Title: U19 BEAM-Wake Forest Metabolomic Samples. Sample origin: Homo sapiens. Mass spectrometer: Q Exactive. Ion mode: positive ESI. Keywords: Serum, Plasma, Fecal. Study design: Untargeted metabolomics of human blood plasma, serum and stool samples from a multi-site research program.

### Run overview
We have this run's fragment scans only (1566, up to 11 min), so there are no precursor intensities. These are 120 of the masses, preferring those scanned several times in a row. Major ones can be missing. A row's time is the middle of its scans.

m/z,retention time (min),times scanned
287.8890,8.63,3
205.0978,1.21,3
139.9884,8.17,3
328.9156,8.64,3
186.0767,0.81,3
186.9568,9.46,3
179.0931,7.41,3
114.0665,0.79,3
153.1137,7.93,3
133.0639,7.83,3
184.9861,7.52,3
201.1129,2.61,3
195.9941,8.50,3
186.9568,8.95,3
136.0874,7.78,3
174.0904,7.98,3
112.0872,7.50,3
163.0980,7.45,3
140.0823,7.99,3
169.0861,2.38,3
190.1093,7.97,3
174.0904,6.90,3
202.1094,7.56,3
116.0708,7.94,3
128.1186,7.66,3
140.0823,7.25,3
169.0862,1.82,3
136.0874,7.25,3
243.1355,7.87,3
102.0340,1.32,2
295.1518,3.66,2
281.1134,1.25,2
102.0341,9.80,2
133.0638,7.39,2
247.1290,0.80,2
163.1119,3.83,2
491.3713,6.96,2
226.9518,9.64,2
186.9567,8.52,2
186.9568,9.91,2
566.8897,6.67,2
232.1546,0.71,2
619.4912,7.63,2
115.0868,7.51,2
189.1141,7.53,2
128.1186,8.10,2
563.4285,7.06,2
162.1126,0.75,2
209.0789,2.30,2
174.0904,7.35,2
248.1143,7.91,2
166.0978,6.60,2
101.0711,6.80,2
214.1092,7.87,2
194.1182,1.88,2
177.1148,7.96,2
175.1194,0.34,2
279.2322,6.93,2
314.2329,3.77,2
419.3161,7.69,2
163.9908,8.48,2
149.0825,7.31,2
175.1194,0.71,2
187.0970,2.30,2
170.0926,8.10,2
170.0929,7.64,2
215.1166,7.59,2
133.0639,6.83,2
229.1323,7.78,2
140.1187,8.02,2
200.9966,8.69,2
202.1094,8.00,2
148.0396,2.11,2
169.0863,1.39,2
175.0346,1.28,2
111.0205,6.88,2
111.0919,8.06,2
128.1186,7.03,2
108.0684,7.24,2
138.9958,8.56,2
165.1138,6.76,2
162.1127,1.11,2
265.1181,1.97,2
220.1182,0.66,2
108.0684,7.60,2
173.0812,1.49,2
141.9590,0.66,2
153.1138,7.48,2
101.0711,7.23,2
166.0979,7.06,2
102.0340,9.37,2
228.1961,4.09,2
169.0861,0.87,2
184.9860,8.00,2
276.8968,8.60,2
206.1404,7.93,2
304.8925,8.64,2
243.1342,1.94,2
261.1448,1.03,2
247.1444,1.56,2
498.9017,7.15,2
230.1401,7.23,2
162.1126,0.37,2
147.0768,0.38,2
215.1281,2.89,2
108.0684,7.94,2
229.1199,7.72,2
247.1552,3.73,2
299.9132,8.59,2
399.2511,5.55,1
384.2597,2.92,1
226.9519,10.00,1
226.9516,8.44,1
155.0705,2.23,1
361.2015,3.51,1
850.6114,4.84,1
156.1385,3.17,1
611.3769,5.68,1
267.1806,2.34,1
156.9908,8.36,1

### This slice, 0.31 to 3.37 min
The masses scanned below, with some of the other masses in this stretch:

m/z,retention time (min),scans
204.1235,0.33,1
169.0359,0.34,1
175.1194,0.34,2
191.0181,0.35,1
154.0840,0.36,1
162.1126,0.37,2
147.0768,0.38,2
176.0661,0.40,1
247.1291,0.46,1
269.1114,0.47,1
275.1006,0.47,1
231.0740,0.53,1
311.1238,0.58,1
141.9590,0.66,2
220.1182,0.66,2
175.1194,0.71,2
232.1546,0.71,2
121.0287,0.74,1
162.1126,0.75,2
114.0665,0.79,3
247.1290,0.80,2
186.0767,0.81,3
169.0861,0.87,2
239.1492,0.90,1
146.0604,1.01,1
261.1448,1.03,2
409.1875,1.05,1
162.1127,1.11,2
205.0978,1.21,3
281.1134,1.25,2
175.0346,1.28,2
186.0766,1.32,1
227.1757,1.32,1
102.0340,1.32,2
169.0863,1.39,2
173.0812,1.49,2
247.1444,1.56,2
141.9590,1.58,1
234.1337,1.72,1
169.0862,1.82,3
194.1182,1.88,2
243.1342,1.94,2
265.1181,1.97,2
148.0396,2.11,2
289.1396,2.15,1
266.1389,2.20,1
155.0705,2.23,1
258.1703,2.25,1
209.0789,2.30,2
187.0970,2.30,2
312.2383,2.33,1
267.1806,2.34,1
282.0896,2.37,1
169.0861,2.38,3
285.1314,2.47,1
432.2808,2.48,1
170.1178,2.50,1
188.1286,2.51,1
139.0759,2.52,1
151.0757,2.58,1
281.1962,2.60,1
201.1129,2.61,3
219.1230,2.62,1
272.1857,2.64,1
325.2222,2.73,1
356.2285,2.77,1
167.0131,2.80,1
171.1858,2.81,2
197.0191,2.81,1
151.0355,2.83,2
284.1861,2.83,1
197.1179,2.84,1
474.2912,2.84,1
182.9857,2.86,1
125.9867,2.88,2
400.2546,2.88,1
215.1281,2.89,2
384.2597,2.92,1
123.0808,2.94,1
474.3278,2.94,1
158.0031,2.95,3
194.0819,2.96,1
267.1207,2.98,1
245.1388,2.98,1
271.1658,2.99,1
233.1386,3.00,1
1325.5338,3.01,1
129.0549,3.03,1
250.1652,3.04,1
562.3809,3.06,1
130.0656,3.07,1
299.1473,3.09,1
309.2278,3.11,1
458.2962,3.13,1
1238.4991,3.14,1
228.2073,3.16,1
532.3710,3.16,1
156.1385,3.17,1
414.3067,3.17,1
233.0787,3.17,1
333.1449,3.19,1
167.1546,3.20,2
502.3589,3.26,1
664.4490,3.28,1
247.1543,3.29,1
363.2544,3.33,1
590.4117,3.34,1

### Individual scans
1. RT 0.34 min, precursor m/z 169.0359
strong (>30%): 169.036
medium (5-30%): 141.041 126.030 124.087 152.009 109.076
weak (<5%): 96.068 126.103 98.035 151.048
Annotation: Likely Uric acid, O=c1[nH]c(=O)c2[nH]c(O)nc2[nH]1 (C5H4N4O3, [M+H]+).
Peak assignments: 169.036: C5H5N4O3+ precursor | 141.041: C4H5N4O2+ (loss of CO) | 126.030: C4H4N3O2+ (loss of HNCO) | 98.035: C3H4N3O+ (loss of C2HNO2)
Candidates for C5H4N4O3 [M+H]+, with the chance of each: Uric acid, O=c1[nH]c(=O)c2[nH]c(O)nc2[nH]1 (87%) | 2,4-dihydro-1H-pyrazolo[4,3-d]pyrimidine-3,5,7-trione, O=c1[nH]c(=O)c2[nH][nH]c(=O)c2[nH]1 (4%) | other (9%)

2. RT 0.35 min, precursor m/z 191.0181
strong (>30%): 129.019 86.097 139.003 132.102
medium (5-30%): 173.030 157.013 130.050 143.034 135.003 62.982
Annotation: Comes out with scan 1, and the two masses fit one molecule, C5H4N4O3, as [M+H]+ there and [M+Na]+ here. That would make the ion C5H4N4NaO3+.

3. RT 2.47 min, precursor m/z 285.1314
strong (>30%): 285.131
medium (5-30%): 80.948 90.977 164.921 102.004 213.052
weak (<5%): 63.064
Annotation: Best ion formula, uncertain: C12H22NaO6+. Another ion of the same compound would help confirm this.

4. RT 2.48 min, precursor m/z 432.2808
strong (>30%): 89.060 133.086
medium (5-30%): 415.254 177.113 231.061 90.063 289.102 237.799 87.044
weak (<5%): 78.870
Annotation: Likely Nonaethylene glycol, OCCOCCOCCOCCOCCOCCOCCOCCOCCO (C18H38O10, [M+NH4]+). Class: Organooxygen compounds.
Peak assignments: 415.254: C18H39O10+ (loss of NH3) | 177.113: C8H17O4+ (*CCOCCOCCOCCO) | 133.086: C6H13O3+ (*CCOCCOCCO) | 89.060: C4H9O2+ (*CCOCCO) | 87.044: C4H7O2+
Candidates for C18H38O10 [M+NH4]+, with the chance of each: Nonaethylene glycol, OCCOCCOCCOCCOCCOCCOCCOCCOCCO (86%) | other (14%)

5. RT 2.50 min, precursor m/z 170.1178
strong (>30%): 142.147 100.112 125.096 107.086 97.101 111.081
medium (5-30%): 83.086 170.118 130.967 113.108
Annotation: Ion C9H16NO2+, likely [M+H]+ of C9H15NO2; structure open.
Peak assignments: 170.118: C9H16NO2+ precursor | 125.096: C8H13O+ (loss of CH3NO) | 111.081: C7H11O+ (loss of C2H5NO) | 107.086: C8H11+ (loss of CH5NO2) | 100.112: C6H14N+ (loss of C3H2O2) | 97.101: C7H13+ (loss of C2H3NO2) | 83.086: C6H11+ (loss of C3H5NO2)

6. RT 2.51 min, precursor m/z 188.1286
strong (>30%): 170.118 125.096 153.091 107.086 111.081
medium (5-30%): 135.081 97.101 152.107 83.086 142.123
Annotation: Tentatively 9-amino-9-oxononanoic acid, NC(=O)CCCCCCCC(=O)O (C9H17NO3, [M+H]+). Class: Fatty Acyls.
Peak assignments: 170.118: C9H16NO2+ (loss of H2O) | 153.091: C9H13O2+ (loss of H2O + NH3) | 152.107: C9H14NO+ (loss of 2 H2O) | 142.123: C8H16NO+ (loss of CH2O2) | 135.081: C9H11O+ (loss of 2 H2O + NH3) | 125.096: C8H13O+ (loss of CH5NO2) | 111.081: C7H11O+ (loss of C2H7NO2) | 107.086: C8H11+ | 97.101: C7H13+ (loss of C2H5NO3) | 83.086: C6H11+
Candidates for C9H17NO3 [M+H]+, with the chance of each: 9-amino-9-oxononanoic acid, NC(=O)CCCCCCCC(=O)O (50%) | 8-amino-7-oxononanoic acid, CC(N)C(=O)CCCCCC(=O)O (7%) | 8-amino-2-methyl-8-oxooctanoic acid, CC(CCCCCC(N)=O)C(=O)O (5%) | other (38%)

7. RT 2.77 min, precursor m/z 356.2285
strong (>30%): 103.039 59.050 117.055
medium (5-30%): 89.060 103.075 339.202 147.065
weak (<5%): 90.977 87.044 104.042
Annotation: [M+NH4]+ of C15H30O8; a weak lead is CCOC(=O)COCCOCCOCCOCCOCCOC or something close to it.
Peak assignments: 339.202: C15H31O8+ (loss of NH3) | 147.065: C6H11O4+ | 117.055: C5H9O3+ | 103.075: C5H11O2+ | 103.039: C4H7O3+ | 89.060: C4H9O2+ | 87.044: C4H7O2+ | 59.050: C3H7O+
Candidates for C15H30O8 [M+NH4]+, with the chance of each: CCOCCOCCOCCOCCOCCOCC(=O)OC (6%) | CCOC(=O)COCCOCCOCCOCCOCCOC (6%) | other (88%)

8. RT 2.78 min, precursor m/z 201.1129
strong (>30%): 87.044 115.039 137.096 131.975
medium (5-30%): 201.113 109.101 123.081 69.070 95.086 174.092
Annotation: Best ion formula, uncertain: C10H17O4+.
Peak assignments: 201.113: C10H17O4+ precursor | 137.096: C9H13O+ (loss of CH2O2 + H2O) | 123.081: C8H11O+ (loss of C2H6O3) | 115.039: C5H7O3+ (loss of C5H10O) | 109.101: C8H13+ (loss of C2H4O4) | 95.086: C7H11+ | 87.044: C4H7O2+ | 69.070: C5H9+

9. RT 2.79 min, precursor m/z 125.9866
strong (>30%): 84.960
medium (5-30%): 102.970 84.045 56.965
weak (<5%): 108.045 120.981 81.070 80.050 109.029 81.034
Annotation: Likely calcium adduct ion: CaC3H4NO2+.

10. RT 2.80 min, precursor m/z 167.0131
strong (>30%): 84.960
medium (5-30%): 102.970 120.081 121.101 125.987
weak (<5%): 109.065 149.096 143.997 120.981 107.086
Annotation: Likely inorganic or metal-containing ion.

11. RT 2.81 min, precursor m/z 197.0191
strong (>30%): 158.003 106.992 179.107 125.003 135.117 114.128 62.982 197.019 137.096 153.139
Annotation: No annotation.

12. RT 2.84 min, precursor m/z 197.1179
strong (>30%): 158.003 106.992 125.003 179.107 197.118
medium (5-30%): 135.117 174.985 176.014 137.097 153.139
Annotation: Mass differences fit H2O to 179.107, C2H4O2 to 137.097. By mass alone: 137.097 C9H13O+, 135.117 C10H15+.

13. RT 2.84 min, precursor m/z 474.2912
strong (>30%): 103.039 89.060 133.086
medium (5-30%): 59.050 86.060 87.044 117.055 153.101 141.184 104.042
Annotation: Ion C20H44NO11+, likely [M+NH4]+ of C20H40O11; structure open.
Peak assignments: 133.086: C6H13O3+ | 117.055: C5H9O3+ | 103.039: C4H7O3+ | 89.060: C4H9O2+ | 87.044: C4H7O2+ | 59.050: C3H7O+
Candidates for C20H40O11 [M+NH4]+, with the chance of each: COCCOCCOCCOCCOCCOCCOCCOCCOCC(=O)OC (16%) | CCOC(=O)COCCOCCOCCOCCOCCOCCOCCOCCO (in silico) (6%) | COC(=O)CCOCCOCCOCCOCCOCCOCCOCCOCCO (3%) | other (75%)

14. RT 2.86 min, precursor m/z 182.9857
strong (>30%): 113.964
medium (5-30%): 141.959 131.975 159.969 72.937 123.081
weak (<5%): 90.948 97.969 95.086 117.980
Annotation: Likely inorganic or metal-containing ion.

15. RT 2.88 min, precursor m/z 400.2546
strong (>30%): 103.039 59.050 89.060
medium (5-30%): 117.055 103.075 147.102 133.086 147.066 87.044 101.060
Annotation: Ion C17H38NO9+, likely [M+NH4]+ of C17H34O9; structure open. Class: Carboxylic acids and derivatives.
Peak assignments: 147.102: C7H15O3+ | 147.066: C6H11O4+ | 133.086: C6H13O3+ | 117.055: C5H9O3+ | 103.075: C5H11O2+ | 103.039: C4H7O3+ | 101.060: C5H9O2+ | 89.060: C4H9O2+ | 87.044: C4H7O2+ | 59.050: C3H7O+
Candidates for C17H34O9 [M+NH4]+, with the chance of each: CCOCCOCCOCCOCCOCCOCCOCC(=O)OC (14%) | CCOC(=O)COCCOCCOCCOCCOCCOCCOC (12%) | other (74%)

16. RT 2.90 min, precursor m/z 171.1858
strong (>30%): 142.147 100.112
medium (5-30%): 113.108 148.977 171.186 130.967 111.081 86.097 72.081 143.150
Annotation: Ion C10H23N2+, likely [M+H]+ of C10H22N2; structure open.
Peak assignments: 171.186: C10H23N2+ precursor | 113.108: C6H13N2+ (loss of C4H10) | 100.112: C6H14N+ (loss of C4H9N) | 86.097: C5H12N+ (loss of C5H11N) | 72.081: C4H10N+ (loss of C6H13N)
Candidates for C10H22N2 [M+H]+, with the chance of each: N,N,N',N'-tetraethylethene-1,2-diamine, CCN(C=CN(CC)CC)CC (17%) | other (83%)

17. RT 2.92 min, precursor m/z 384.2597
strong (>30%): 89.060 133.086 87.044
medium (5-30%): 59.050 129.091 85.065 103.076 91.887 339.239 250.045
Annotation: Ion C17H38NO8+, likely [M+NH4]+ of C17H34O8; structure open.
Peak assignments: 339.239: C16H35O7+ (loss of CH3NO) | 133.086: C6H13O3+ | 129.091: C7H13O2+ | 103.076: C5H11O2+ | 89.060: C4H9O2+ | 87.044: C4H7O2+ | 85.065: C5H9O+ | 59.050: C3H7O+
Candidates for C17H34O8 [M+NH4]+, with the chance of each: C=CCOCCOCCOCCOCCOCCOCCOCCO (25%) | 1,4,7,10,13,16,19,22-octaoxacyclopentacosane, C1COCCOCCOCCOCCOCCOCCOCCOC1 (5%) | other (70%)

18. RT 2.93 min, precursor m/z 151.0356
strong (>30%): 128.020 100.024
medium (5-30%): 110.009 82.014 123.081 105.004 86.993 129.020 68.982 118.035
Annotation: Likely magnesium adduct ion: MgC5H7N2O2+.

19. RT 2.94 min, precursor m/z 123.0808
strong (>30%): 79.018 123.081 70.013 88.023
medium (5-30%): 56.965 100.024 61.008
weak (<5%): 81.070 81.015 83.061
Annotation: Ion C8H11O+, likely [M+H]+ of C8H10O; structure open.

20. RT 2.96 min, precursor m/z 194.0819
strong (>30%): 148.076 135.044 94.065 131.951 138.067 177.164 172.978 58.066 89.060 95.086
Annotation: Best ion formula, uncertain: C10H12NO3+.

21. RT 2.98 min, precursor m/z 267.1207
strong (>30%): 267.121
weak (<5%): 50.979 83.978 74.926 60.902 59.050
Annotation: Best ion formula, uncertain: C12H20NaO5+. This scan alone may not settle the call.

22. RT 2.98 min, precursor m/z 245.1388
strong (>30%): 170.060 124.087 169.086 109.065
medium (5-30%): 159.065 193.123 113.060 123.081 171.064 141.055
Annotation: Composition C12H21O5+; not identified further. This scan alone may not settle the call.

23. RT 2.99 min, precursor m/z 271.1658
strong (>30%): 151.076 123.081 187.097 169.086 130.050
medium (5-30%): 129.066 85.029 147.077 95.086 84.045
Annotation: A weak lead: FA 8:1 amide of glutamine, C13H22N2O4, [M+H]+.
Peak assignments: 187.097: C9H15O4+ (loss of C4H8N2) | 169.086: C9H13O3+ | 151.076: C9H11O2+ | 147.077: C5H11N2O3+ | 130.050: C5H8NO3+ | 129.066: C5H9N2O2+ | 123.081: C8H11O+ | 95.086: C7H11+ | 85.029: C4H5O2+ | 84.045: C4H6NO+

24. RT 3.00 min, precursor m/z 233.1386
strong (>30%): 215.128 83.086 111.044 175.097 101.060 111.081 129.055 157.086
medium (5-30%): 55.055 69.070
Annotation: [M+H]+ of C11H20O5; a weak lead is 8-(3-hydroxypropoxy)-8-oxooctanoic acid, O=C(O)CCCCCCC(=O)OCCCO or something close to it.
Peak assignments: 215.128: C11H19O4+ (loss of H2O) | 175.097: C8H15O4+ (loss of C3H6O) | 157.086: C8H13O3+ (loss of C3H8O2) | 129.055: C6H9O3+ | 111.081: C7H11O+ | 111.044: C6H7O2+ | 101.060: C5H9O2+ | 83.086: C6H11+ | 69.070: C5H9+ | 55.055: C4H7+
Candidates for C11H20O5 [M+H]+, with the chance of each: 8-(3-hydroxypropoxy)-8-oxooctanoic acid, O=C(O)CCCCCCC(=O)OCCCO (38%) | CC(O)COC(=O)CCCCCCC(=O)O (in silico) (4%) | other (58%)

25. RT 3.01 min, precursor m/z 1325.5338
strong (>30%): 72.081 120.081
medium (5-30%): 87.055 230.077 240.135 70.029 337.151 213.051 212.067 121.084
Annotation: By mass alone: 120.081 C8H10N+, 87.055 C3H7N2O+, 72.081 C4H10N+, 70.029 C3H4NO+. Possible markers: 120.081 (phenylalanine immonium).

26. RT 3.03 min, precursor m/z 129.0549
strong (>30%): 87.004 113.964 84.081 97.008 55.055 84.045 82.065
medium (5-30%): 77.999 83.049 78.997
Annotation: Mass differences fit CH2O2 to 83.049, C2H2O3 to 55.055. By mass alone: 84.045 C4H6NO+, 83.049 C5H7O+, 55.055 C4H7+. Possible markers: 84.045 (glutamate or glutamine fragment).

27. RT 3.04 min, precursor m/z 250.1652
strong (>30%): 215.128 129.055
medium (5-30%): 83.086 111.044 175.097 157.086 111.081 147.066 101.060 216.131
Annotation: Comes out with scan 24, and together they fit one molecule, C11H20O5, as [M+H]+ there and [M+NH4]+ here. Without that clue: Tentatively neopentyl glycol adipate, CC(C)(CO)COC(=O)CCCCC(=O)O (C11H20O5, [M+NH4]+). Class: Hydroxy acids and derivatives.
Peak assignments: 215.128: C11H19O4+ (loss of H2O + NH3) | 175.097: C8H15O4+ (loss of C3H9NO) | 157.086: C8H13O3+ | 147.066: C6H11O4+ | 129.055: C6H9O3+ | 111.081: C7H11O+ | 111.044: C6H7O2+ | 101.060: C5H9O2+ | 83.086: C6H11+
Candidates for C11H20O5 [M+NH4]+, with the chance of each: neopentyl glycol adipate, CC(C)(CO)COC(=O)CCCCC(=O)O (63%) | 6-(2-hydroxypentoxy)-6-oxohexanoic acid, CCCC(O)COC(=O)CCCCC(=O)O (4%) | 6-(3-hydroxypentoxy)-6-oxohexanoic acid, CCC(O)CCOC(=O)CCCCC(=O)O (4%) | 6-(5-hydroxypentoxy)-6-oxohexanoic acid, O=C(O)CCCCC(=O)OCCCCCO (3%) | other (26%)

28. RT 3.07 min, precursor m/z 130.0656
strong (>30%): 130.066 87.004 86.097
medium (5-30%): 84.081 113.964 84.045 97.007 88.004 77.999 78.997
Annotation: Best ion formula, uncertain: C9H8N+. This spectrum alone may not be enough to confirm it. Much of the strong signal is not assigned to this ion.

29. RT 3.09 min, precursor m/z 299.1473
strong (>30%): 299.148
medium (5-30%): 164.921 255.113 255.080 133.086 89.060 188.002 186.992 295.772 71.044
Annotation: Composition C13H24NaO6+; not identified further. Another ion of the same compound would help confirm this.

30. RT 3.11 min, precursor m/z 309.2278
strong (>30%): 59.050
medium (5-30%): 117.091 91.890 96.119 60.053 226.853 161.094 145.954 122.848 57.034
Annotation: [M+H]+ of C15H32O6; a weak lead is PPG (5), CC(O)COC(C)COC(C)COC(C)COC(C)CO or something close to it. This scan alone may not settle the call.
Peak assignments: 117.091: C6H13O2+ | 59.050: C3H7O+ | 57.034: C3H5O+
Candidates for C15H32O6 [M+H]+, with the chance of each: PPG (5), CC(O)COC(C)COC(C)COC(C)COC(C)CO (38%) | CC(O)COC(C)COCC(C)OCC(C)OCC(C)O (13%) | other (49%)

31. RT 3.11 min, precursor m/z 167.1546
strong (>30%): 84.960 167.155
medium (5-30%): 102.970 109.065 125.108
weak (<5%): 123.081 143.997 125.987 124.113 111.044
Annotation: Best ion formula, uncertain: C10H19N2+. This spectrum alone may not be enough to confirm it. Much of the strong signal is not assigned to this ion.

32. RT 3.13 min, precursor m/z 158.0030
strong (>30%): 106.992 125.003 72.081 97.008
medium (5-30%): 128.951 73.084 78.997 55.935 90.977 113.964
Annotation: No confident match or formula.

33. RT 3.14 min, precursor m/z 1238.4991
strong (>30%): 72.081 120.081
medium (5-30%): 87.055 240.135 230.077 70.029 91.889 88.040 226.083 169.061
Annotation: By mass alone: 169.061 C7H9N2O3+, 120.081 C8H10N+, 88.040 C3H6NO2+, 87.055 C3H7N2O+, 72.081 C4H10N+, 70.029 C3H4NO+. Possible markers: 120.081 (phenylalanine immonium).

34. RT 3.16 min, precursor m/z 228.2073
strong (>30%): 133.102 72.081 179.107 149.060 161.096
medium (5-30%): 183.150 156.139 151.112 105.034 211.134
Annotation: Best ion formula, uncertain: C12H26N3O+. This scan alone may not settle the call. Much of the strong signal is not assigned to this ion.

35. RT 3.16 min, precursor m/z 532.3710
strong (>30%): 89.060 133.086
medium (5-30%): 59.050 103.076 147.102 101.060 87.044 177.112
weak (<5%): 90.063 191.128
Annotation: Ion C24H54NO11+, likely [M+NH4]+ of C24H50O11; structure open. Class: Organooxygen compounds.
Peak assignments: 191.128: C9H19O4+ | 177.112: C8H17O4+ | 147.102: C7H15O3+ | 133.086: C6H13O3+ | 103.076: C5H11O2+ | 101.060: C5H9O2+ | 89.060: C4H9O2+ | 87.044: C4H7O2+ | 59.050: C3H7O+
Candidates for C24H50O11 [M+NH4]+, with the chance of each: COCCOCCOCCOCCOCCOCCOCCOCCOCCOCCOC(C)C (17%) | other (83%)

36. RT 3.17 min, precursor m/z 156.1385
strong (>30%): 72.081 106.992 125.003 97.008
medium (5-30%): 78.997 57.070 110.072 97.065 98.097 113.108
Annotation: Ion C9H18NO+, likely [M+H]+ of C9H17NO; structure open. Much of the strong signal is not assigned to this ion.

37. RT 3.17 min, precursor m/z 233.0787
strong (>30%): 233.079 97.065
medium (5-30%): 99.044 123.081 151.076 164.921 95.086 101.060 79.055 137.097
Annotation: Ion C11H14NaO4+, likely [M+Na]+ of C11H14O4; structure open. This scan alone may not settle the call.
Peak assignments: 233.079: C11H14NaO4+ precursor | 151.076: C9H11O2+ (loss of C2H3NaO2) | 137.097: C9H13O+ (loss of C2HNaO3) | 123.081: C8H11O+ | 101.060: C5H9O2+ | 99.044: C5H7O2+ | 97.065: C6H9O+ | 95.086: C7H11+ | 79.055: C6H7+

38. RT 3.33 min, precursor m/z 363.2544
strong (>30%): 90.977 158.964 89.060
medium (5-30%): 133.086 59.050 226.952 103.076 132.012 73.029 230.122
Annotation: By mass alone: 133.086 C6H13O3+, 103.076 C5H11O2+, 89.060 C4H9O2+, 73.029 C3H5O2+, 59.050 C3H7O+. Possible markers: 133.086 (polyethylene glycol unit), 89.060 (polyethylene glycol unit).

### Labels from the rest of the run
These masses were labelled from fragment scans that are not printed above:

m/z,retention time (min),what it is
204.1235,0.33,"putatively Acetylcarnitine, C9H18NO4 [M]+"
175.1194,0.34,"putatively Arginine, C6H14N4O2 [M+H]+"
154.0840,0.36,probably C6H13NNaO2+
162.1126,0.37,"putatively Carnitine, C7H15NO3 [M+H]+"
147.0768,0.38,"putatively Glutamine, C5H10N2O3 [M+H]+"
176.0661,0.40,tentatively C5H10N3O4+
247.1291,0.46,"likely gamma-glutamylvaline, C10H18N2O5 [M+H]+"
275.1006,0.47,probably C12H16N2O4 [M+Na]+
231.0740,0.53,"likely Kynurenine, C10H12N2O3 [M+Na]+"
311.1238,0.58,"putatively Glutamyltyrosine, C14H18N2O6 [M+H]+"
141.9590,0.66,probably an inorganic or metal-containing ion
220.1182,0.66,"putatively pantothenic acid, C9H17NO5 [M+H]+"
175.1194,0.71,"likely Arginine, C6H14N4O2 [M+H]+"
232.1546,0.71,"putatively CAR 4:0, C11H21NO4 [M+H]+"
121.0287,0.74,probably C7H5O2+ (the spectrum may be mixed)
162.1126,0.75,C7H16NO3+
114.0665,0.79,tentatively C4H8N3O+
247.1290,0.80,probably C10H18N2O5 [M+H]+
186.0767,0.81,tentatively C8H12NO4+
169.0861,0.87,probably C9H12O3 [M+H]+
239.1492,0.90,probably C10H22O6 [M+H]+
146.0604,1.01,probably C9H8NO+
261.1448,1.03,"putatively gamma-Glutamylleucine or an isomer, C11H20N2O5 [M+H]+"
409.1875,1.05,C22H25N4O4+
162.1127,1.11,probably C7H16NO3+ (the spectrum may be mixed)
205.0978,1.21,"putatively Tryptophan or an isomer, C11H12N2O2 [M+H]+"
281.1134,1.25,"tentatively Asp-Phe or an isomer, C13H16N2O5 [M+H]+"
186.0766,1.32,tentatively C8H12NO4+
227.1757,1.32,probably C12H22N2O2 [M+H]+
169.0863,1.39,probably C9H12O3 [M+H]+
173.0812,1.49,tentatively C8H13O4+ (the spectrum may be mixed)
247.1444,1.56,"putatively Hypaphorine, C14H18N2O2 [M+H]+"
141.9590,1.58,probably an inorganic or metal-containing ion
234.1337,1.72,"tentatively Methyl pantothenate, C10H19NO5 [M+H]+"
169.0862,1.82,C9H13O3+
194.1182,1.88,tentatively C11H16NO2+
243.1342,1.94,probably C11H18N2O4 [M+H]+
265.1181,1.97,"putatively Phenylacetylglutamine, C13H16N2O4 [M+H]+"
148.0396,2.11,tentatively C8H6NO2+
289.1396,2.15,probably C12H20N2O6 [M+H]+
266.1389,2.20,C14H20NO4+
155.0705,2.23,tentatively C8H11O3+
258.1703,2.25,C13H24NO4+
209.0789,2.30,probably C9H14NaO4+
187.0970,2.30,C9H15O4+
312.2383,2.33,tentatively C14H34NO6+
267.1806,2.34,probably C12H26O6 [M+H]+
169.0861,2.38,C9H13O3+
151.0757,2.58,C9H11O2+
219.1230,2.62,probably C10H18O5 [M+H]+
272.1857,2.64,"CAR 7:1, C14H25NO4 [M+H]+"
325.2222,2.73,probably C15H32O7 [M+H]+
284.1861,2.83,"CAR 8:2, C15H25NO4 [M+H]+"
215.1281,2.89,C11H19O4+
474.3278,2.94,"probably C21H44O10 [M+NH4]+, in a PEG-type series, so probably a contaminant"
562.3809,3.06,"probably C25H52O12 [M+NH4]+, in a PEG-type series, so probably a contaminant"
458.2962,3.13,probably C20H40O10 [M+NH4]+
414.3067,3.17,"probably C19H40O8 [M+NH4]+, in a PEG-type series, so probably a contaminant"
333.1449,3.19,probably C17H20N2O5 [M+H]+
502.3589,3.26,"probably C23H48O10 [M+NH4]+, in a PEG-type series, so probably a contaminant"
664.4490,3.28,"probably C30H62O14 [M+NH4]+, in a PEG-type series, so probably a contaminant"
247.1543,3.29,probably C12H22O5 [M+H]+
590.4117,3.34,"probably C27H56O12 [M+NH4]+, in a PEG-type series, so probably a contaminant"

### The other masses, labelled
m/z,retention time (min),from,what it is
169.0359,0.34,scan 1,"likely Uric acid, C5H4N4O3 [M+H]+"
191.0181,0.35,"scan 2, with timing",probably [M+Na]+ of the molecule that gives 169.0359 (likely Uric acid)
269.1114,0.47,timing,probably [M+Na]+ of the molecule that gives 247.1291 (likely gamma-glutamylvaline)
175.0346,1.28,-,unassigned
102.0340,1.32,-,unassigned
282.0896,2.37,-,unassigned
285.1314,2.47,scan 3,tentatively C12H22NaO6+
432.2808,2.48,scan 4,"likely Nonaethylene glycol, C18H38O10 [M+NH4]+, usually a lab contaminant"
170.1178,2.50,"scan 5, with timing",probably [M+H-H2O]+ of the molecule that gives 188.1286 (tentatively 9-amino-9-oxononanoic acid)
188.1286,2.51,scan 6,"tentatively 9-amino-9-oxononanoic acid, C9H17NO3 [M+H]+"
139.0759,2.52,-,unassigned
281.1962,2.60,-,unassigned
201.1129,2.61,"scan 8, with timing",probably [M+H-H2O]+ of the molecule that gives 219.1230 (C10H18O5)
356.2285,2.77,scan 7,"tentatively CCOC(=O)COCCOCCOCCOCCOCCOC or an isomer, C15H30O8 [M+NH4]+, usually a lab contaminant"
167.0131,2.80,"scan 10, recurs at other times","probably an inorganic or metal-containing ion (perhaps background, or a peak's tail)"
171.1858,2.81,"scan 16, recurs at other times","probably C10H22N2 [M+H]+ (perhaps background, or a peak's tail)"
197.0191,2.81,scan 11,unassigned
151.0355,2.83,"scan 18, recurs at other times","probably a magnesium adduct ion (perhaps background, or a peak's tail)"
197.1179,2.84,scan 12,unassigned
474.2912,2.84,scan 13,"probably C20H40O11 [M+NH4]+, in a PEG-type series, so probably a contaminant"
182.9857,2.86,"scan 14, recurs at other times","probably an inorganic or metal-containing ion (perhaps background, or a peak's tail)"
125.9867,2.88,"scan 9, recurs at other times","probably a calcium adduct ion (perhaps background, or a peak's tail)"
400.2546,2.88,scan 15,probably C17H34O9 [M+NH4]+
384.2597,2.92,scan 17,probably C17H34O8 [M+NH4]+
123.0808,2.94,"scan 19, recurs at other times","probably C8H10O [M+H]+ (perhaps background, or a peak's tail)"
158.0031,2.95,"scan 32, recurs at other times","unassigned (perhaps background, or a peak's tail)"
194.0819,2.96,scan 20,tentatively C10H12NO3+
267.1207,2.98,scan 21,tentatively C12H20NaO5+
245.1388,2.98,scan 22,probably C12H21O5+
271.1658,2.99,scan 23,"tentatively FA 8:1 amide of glutamine, C13H22N2O4 [M+H]+"
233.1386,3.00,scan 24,"tentatively 8-(3-hydroxypropoxy)-8-oxooctanoic acid or an isomer, C11H20O5 [M+H]+"
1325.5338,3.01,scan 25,unassigned
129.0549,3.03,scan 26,unassigned
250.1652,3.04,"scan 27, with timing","tentatively neopentyl glycol adipate, C11H20O5 [M+NH4]+, usually a lab contaminant, though it may just be [M+NH4]+ of the molecule that gives 233.1386 (tentatively 8-(3-hydroxypropoxy)-8-oxooctanoic acid or an isomer)"
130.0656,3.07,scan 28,tentatively C9H8N+ (the spectrum may be mixed)
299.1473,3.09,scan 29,probably C13H24NaO6+
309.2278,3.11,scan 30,"tentatively PPG (5) or an isomer, C15H32O6 [M+H]+, usually a lab contaminant"
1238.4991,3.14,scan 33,unassigned
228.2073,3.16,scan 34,tentatively C12H26N3O+ (the spectrum may be mixed)
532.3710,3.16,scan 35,"probably C24H50O11 [M+NH4]+, in a PEG-type series, so probably a contaminant"
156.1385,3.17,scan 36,probably C9H17NO [M+H]+ (the spectrum may be mixed)
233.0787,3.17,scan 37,probably C11H14O4 [M+Na]+
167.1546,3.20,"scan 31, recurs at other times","tentatively C10H19N2+ (the spectrum may be mixed) (perhaps background, or a peak's tail)"
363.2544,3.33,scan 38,unassigned

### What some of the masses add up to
- At 0.34 min, 2 masses probably come from one molecule, likely Uric acid (C5H4N4O3): 169.0359 [M+H]+ and 191.0181 [M+Na]+.
- At 0.46 min, 2 masses probably come from one molecule, likely gamma-glutamylvaline (C10H18N2O5): 247.1291 [M+H]+ and 269.1114 [M+Na]+.
- At 2.51 min, 2 masses probably come from one molecule, tentatively 9-amino-9-oxononanoic acid (C9H17NO3): 188.1286 [M+H]+ and 170.1178 [M+H-H2O]+.
- At 2.62 min, 2 masses probably come from one molecule, C10H18O5: 219.1230 [M+H]+ and 201.1129 [M+H-H2O]+.